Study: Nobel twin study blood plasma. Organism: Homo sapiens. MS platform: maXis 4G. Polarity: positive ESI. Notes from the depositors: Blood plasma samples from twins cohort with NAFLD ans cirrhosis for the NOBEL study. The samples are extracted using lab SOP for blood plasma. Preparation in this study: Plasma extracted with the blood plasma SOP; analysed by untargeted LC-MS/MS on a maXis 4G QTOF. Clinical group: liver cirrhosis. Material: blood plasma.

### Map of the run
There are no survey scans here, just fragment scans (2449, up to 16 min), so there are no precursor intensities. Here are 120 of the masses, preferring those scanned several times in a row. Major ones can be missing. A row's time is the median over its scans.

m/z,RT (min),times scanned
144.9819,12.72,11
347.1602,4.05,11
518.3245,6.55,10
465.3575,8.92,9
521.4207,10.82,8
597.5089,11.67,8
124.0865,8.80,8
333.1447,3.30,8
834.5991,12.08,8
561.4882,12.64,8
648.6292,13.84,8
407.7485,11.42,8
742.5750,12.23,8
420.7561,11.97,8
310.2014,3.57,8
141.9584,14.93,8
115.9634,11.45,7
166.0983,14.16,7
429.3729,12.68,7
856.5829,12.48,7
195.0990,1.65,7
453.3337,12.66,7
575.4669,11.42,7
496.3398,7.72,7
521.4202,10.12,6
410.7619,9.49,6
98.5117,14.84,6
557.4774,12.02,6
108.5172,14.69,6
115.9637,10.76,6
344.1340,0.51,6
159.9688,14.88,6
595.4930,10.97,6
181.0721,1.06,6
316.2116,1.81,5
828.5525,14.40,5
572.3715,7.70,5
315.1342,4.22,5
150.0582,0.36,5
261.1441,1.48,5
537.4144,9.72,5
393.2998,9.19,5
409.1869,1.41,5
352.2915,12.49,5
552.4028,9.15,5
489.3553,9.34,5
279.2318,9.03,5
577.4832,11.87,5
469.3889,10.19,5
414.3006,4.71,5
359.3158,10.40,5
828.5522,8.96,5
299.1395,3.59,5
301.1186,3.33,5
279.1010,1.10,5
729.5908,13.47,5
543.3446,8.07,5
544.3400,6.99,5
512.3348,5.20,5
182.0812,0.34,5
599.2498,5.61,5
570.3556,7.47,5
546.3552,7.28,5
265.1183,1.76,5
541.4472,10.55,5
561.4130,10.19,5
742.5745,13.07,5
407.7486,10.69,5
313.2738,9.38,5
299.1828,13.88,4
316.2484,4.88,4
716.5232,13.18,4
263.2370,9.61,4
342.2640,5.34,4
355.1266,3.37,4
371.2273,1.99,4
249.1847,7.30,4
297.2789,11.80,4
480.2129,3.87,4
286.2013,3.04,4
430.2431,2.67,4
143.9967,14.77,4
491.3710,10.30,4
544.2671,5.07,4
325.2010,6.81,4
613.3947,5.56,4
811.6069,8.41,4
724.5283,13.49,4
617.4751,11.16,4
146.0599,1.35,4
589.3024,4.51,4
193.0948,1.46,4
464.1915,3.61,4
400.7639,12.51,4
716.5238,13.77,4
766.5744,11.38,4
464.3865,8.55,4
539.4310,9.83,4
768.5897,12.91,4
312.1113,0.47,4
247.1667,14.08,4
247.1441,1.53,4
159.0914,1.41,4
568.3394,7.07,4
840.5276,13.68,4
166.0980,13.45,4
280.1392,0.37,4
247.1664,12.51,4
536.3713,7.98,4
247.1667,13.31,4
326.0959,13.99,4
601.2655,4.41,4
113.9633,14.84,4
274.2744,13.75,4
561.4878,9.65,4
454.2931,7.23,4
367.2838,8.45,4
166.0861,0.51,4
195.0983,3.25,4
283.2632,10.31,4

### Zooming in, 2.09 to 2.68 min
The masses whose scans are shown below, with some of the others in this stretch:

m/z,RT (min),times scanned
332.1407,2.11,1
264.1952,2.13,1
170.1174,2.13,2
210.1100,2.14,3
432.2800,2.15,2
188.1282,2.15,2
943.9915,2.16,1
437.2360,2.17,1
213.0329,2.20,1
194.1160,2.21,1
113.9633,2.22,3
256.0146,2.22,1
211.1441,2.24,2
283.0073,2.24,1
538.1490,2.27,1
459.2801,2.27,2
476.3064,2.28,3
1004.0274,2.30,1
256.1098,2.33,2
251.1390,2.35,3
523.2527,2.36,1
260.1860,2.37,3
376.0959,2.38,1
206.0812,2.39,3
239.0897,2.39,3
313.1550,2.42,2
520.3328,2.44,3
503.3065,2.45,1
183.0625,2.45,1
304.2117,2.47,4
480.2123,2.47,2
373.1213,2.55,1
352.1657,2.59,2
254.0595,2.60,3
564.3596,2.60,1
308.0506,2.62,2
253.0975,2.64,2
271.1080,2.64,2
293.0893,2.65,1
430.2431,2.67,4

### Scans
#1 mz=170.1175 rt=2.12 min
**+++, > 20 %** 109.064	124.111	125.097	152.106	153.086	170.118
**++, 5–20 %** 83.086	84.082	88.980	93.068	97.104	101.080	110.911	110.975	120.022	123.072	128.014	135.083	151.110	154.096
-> Ion formula probably C9H16NO2+.

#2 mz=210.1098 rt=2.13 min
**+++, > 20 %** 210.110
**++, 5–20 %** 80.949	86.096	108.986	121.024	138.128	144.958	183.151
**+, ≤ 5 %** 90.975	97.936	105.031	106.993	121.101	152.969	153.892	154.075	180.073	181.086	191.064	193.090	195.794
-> Ion formula probably C9H17NNaO3+. A better scan would help confirm this.

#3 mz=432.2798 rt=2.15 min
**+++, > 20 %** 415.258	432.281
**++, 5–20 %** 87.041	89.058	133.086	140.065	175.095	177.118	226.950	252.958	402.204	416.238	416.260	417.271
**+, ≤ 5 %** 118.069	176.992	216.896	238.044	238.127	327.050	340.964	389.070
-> Composition C18H42NO10+; not identified further. A better scan would help confirm this.

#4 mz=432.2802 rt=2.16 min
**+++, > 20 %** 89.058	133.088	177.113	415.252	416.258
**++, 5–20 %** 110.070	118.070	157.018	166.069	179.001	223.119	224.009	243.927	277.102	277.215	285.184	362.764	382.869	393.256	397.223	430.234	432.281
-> Composition C18H42NO10+; not identified further. A better scan would help confirm this.

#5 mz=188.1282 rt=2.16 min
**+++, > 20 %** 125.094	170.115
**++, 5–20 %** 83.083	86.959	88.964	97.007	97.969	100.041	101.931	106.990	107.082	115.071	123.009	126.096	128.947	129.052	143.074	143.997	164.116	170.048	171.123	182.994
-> Ion formula probably C9H18NO3+. Some main peaks are unassigned, so the spectrum may be mixed.

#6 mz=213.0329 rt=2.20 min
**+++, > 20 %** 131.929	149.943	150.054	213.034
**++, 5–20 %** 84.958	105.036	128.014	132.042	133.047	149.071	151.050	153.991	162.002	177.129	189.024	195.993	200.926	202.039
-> Composition C8H9N2O3S+; not identified further. A better scan would help confirm this.

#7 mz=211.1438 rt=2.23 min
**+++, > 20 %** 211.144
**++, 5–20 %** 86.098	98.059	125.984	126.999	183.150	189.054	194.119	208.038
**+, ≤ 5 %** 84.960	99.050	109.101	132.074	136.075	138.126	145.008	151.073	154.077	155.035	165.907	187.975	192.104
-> Composition C11H19N2O2+; not identified further.

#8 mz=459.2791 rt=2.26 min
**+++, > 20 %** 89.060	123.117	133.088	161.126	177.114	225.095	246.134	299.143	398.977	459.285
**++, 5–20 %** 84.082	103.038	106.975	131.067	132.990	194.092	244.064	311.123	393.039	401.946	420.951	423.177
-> By mass alone: 103.038 C4H7O3+. No formula scored well. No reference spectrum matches.

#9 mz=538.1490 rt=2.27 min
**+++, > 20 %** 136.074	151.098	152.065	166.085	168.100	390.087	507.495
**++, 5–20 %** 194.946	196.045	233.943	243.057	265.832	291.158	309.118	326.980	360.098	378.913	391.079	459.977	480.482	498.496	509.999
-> [M+H]+ of C23H27N3O10S; a weak lead is COc1ccc2nc(S(=O)Cc3ncc(COC4OC(C(=O)O)C(O)C(O)C4O)c(OC)c3C)[nH]c2c1 or something close to it.
Possible structures for C23H27N3O10S [M+H]+ (probability):
0.23 COc1ccc2nc(S(=O)Cc3ncc(COC4OC(C(=O)O)C(O)C(O)C4O)c(OC)c3C)[nH]c2c1
0.77 something else
Peaks:
151.098 C9H13NO+•
152.065 C9H12S+•
166.085 C9H12NO2+
194.946 C3HNO7S+•
196.045 C5H10NO7+
291.158 C17H23O4+
309.118 C12H21O9+
326.980 C12H7O9S+
360.098 C20H14N3O4+
390.087 C18H18N2O6S+•

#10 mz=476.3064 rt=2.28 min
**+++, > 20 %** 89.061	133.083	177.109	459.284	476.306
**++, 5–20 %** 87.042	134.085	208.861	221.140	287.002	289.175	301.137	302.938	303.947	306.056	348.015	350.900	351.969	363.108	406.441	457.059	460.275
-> Ion formula probably C20H46NO11+.

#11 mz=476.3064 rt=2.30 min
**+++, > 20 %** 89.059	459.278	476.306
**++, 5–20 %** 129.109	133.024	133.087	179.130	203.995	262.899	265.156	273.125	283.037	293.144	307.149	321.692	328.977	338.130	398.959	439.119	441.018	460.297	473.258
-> Likely decaethylene glycol, OCCOCCOCCOCCOCCOCCOCCOCCOCCOCCO (C20H42O11, [M+NH4]+). A better scan would help confirm this.
Possible structures for C20H42O11 [M+NH4]+ (probability):
0.79 decaethylene glycol, OCCOCCOCCOCCOCCOCCOCCOCCOCCOCCO
0.21 something else
Peaks:
89.059 C4H9O2+ from *CCOCCO
459.278 C20H43O11+ (NH3 lost)
476.306 C20H46NO11+ (precursor)

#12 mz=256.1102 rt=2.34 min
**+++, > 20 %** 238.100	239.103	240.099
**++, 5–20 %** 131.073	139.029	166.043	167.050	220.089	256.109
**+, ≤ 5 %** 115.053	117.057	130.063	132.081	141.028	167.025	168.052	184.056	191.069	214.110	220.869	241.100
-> [M+H]+ of C13H18ClNO2; best candidate, uncertain: Radafaxine, CC1NC(C)(C)COC1(O)c1cccc(Cl)c1. A better scan would help confirm this.
Possible structures for C13H18ClNO2 [M+H]+ (probability):
0.52 Radafaxine, CC1NC(C)(C)COC1(O)c1cccc(Cl)c1
0.24 hydroxybupropion, CC(NC(C)(C)CO)C(=O)c1cccc(Cl)c1
0.04 2-(4-chlorophenyl)-3,5,5-trimethylmorpholin-2-ol, CC1NC(C)(C)COC1(O)c1ccc(Cl)cc1
0.20 something else
Peaks:
131.073 C9H9N+•
167.050 C9H10ClN+•
238.100 C13H17ClNO+ (H2O lost)
256.109 C13H19ClNO2+ (precursor)

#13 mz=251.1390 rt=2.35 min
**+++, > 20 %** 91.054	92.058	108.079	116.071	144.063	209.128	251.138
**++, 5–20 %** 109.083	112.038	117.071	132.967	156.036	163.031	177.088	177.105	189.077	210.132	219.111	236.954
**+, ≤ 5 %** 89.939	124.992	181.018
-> Composition C13H19N2O3+; not identified further. Class: Carboxylic acids and derivatives. A better scan would help confirm this.
Peaks:
91.054 C7H7+
112.038 C5H6NO2+
116.071 C5H10NO2+
209.128 C11H17N2O2+ (C2H2O lost)
251.138 C13H19N2O3+ (precursor)

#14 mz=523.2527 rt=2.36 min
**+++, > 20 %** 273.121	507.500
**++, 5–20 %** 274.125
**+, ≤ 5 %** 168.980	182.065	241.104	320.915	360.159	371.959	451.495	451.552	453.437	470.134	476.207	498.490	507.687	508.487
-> [2M+Na]+ of C13H18N2O3; best candidate, uncertain: Lacosamide, COCC(NC(C)=O)C(=O)NCc1ccccc1. This ion alone may not settle the call.
Peaks:
273.121 C13H18N2NaO3+

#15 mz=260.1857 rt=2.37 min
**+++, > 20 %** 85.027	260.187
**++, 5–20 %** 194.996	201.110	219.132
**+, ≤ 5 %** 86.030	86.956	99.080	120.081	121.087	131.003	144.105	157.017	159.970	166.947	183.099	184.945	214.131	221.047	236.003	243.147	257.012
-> By mass alone: 99.080 C6H11O+. No formula scored well. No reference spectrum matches.

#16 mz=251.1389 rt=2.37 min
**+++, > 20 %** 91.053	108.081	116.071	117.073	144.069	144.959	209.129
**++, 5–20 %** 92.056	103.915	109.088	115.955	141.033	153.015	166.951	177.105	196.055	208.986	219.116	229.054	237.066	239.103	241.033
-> Appears at about the same time as scan 14, and together they fit one molecule, C13H18N2O3, as [2M+Na]+ there and [M+H]+ here. [M+H]+ of C13H18N2O3; best candidate, uncertain: Lacosamide, COCC(NC(C)=O)C(=O)NCc1ccccc1.

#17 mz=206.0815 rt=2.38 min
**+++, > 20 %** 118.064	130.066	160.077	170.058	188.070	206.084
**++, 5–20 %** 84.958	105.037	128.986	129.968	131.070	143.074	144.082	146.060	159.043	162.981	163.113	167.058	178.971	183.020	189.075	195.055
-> Precursor loses H2O to 188.070, C2H4O2 to 146.060. No formula scored well. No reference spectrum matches.

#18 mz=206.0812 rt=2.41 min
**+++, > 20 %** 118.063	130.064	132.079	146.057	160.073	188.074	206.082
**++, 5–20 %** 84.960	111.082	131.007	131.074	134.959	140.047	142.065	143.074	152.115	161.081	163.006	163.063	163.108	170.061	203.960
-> Composition C11H12NO3+; not identified further. A better scan would help confirm this.

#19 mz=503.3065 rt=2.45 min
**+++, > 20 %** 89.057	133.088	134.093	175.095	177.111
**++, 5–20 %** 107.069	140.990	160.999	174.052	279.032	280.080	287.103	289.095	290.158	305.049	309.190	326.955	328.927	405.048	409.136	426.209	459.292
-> Composition C22H47O12+; not identified further. Some main peaks are unassigned, so the spectrum may be mixed.

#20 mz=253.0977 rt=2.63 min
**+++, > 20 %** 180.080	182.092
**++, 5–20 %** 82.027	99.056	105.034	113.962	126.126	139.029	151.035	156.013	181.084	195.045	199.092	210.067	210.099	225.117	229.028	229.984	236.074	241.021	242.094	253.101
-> [M+H]+ of C15H12N2O2; best candidate, uncertain: Oxcarbazepine, NC(=O)N1c2ccccc2CC(=O)c2ccccc21.
Possible structures for C15H12N2O2 [M+H]+ (probability):
0.52 Oxcarbazepine, NC(=O)N1c2ccccc2CC(=O)c2ccccc21
0.18 Carbamazepine-10,11-epoxide, NC(=O)N1c2ccccc2C2OC2c2ccccc21
0.30 something else
Peaks:
180.080 C13H10N+ (C2H3NO2 lost)

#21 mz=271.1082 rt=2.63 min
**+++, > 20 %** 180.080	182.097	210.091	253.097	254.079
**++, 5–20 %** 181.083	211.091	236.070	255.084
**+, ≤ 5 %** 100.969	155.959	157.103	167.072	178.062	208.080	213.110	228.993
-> 10,11-Dihydro-10,11-dihydroxycarbamazepine, C15H14N2O3, [M+H]+, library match (level 2). SMILES NC(=O)N1c2ccccc2C(O)C(O)c2ccccc21.
Peaks:
180.080 C13H10N+ (C2H5NO3 lost)
182.097 C13H12N+ (C2H3NO3 lost)
210.091 C14H12NO+ (CH3NO2 lost)
236.070 C15H10NO2+ (H2O + NH3 lost)
253.097 C15H13N2O2+ (H2O lost)

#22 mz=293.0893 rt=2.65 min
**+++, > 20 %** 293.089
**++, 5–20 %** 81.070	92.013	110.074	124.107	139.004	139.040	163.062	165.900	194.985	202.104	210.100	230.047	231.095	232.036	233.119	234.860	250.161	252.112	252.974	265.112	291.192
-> Appears at about the same time as scan 21, and the two masses fit one molecule, C15H14N2O3, as [M+H]+ there and [M+Na]+ here. That would make the ion C15H14N2NaO3+.

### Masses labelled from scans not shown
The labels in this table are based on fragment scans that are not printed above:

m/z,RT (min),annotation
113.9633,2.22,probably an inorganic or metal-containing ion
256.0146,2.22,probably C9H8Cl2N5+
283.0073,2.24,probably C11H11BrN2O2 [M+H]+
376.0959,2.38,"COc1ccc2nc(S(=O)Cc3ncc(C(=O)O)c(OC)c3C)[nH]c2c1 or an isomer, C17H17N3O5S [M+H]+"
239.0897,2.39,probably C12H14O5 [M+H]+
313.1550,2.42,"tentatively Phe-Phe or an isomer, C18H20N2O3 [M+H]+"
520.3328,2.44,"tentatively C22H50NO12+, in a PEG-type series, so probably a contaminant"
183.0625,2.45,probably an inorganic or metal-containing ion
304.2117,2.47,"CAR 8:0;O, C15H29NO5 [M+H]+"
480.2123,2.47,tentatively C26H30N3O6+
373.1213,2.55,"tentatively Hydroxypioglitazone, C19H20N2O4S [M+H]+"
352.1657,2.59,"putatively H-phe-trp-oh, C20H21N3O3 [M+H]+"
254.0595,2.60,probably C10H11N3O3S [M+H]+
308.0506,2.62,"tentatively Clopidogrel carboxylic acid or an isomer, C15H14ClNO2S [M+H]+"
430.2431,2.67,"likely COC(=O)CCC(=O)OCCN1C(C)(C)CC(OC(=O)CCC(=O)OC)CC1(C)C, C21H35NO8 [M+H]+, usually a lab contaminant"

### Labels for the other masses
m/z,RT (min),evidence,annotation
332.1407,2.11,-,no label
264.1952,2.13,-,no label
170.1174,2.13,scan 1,tentatively C9H16NO2+
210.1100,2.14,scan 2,tentatively C9H17NNaO3+
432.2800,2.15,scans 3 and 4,"probably C18H42NO10+, in a PEG-type series, so probably a contaminant"
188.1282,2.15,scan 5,tentatively C9H18NO3+ (the spectrum may be mixed)
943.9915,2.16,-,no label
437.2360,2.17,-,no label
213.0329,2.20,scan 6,probably C8H9N2O3S+
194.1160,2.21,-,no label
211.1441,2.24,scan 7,probably C11H19N2O2+
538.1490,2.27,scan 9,"tentatively COc1ccc2nc(S(=O)Cc3ncc(COC4OC(C(=O)O)C(O)C(O)C4O)c(OC)c3C)[nH]c2c1 or an isomer, C23H27N3O10S [M+H]+"
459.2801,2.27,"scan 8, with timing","probably [M+H]+ of the molecule that gives 476.3064 (likely decaethylene glycol), usually a lab contaminant"
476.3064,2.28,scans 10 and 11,"likely decaethylene glycol, C20H42O11 [M+NH4]+, usually a lab contaminant"
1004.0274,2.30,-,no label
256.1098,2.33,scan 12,"tentatively Radafaxine, C13H18ClNO2 [M+H]+"
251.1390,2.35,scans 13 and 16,"tentatively Lacosamide, C13H18N2O3 [M+H]+"
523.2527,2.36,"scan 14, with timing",probably [2M+Na]+ of the molecule that gives 251.1390 (tentatively Lacosamide)
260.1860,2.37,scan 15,no label
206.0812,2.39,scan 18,probably C11H12NO3+
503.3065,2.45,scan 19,probably C22H47O12+ (the spectrum may be mixed)
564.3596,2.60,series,"probably a PEG-type polymer or detergent, in a series with steps of C2H4O"
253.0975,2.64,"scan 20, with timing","tentatively Oxcarbazepine, C15H12N2O2 [M+H]+, though it may just be [M+H-H2O]+ of the molecule that gives 271.1080 (putatively 10,11-Dihydro-10,11-dihydroxycarbamazepine)"
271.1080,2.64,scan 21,"putatively 10,11-Dihydro-10,11-dihydroxycarbamazepine, C15H14N2O3 [M+H]+"
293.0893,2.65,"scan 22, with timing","probably [M+Na]+ of the molecule that gives 271.1080 (putatively 10,11-Dihydro-10,11-dihydroxycarbamazepine)"

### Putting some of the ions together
- At 2.28 min, 2 masses probably come from one molecule, likely decaethylene glycol (C20H42O11), usually a lab contaminant: 476.3064 [M+NH4]+ and 459.2801 [M+H]+.
- At 2.35 min, 2 masses probably come from one molecule, tentatively Lacosamide (C13H18N2O3): 251.1390 [M+H]+ and 523.2527 [2M+Na]+.
- At 2.64 min, 2 masses probably come from one molecule, putatively 10,11-Dihydro-10,11-dihydroxycarbamazepine (C15H14N2O3): 271.1080 [M+H]+ and 293.0893 [M+Na]+.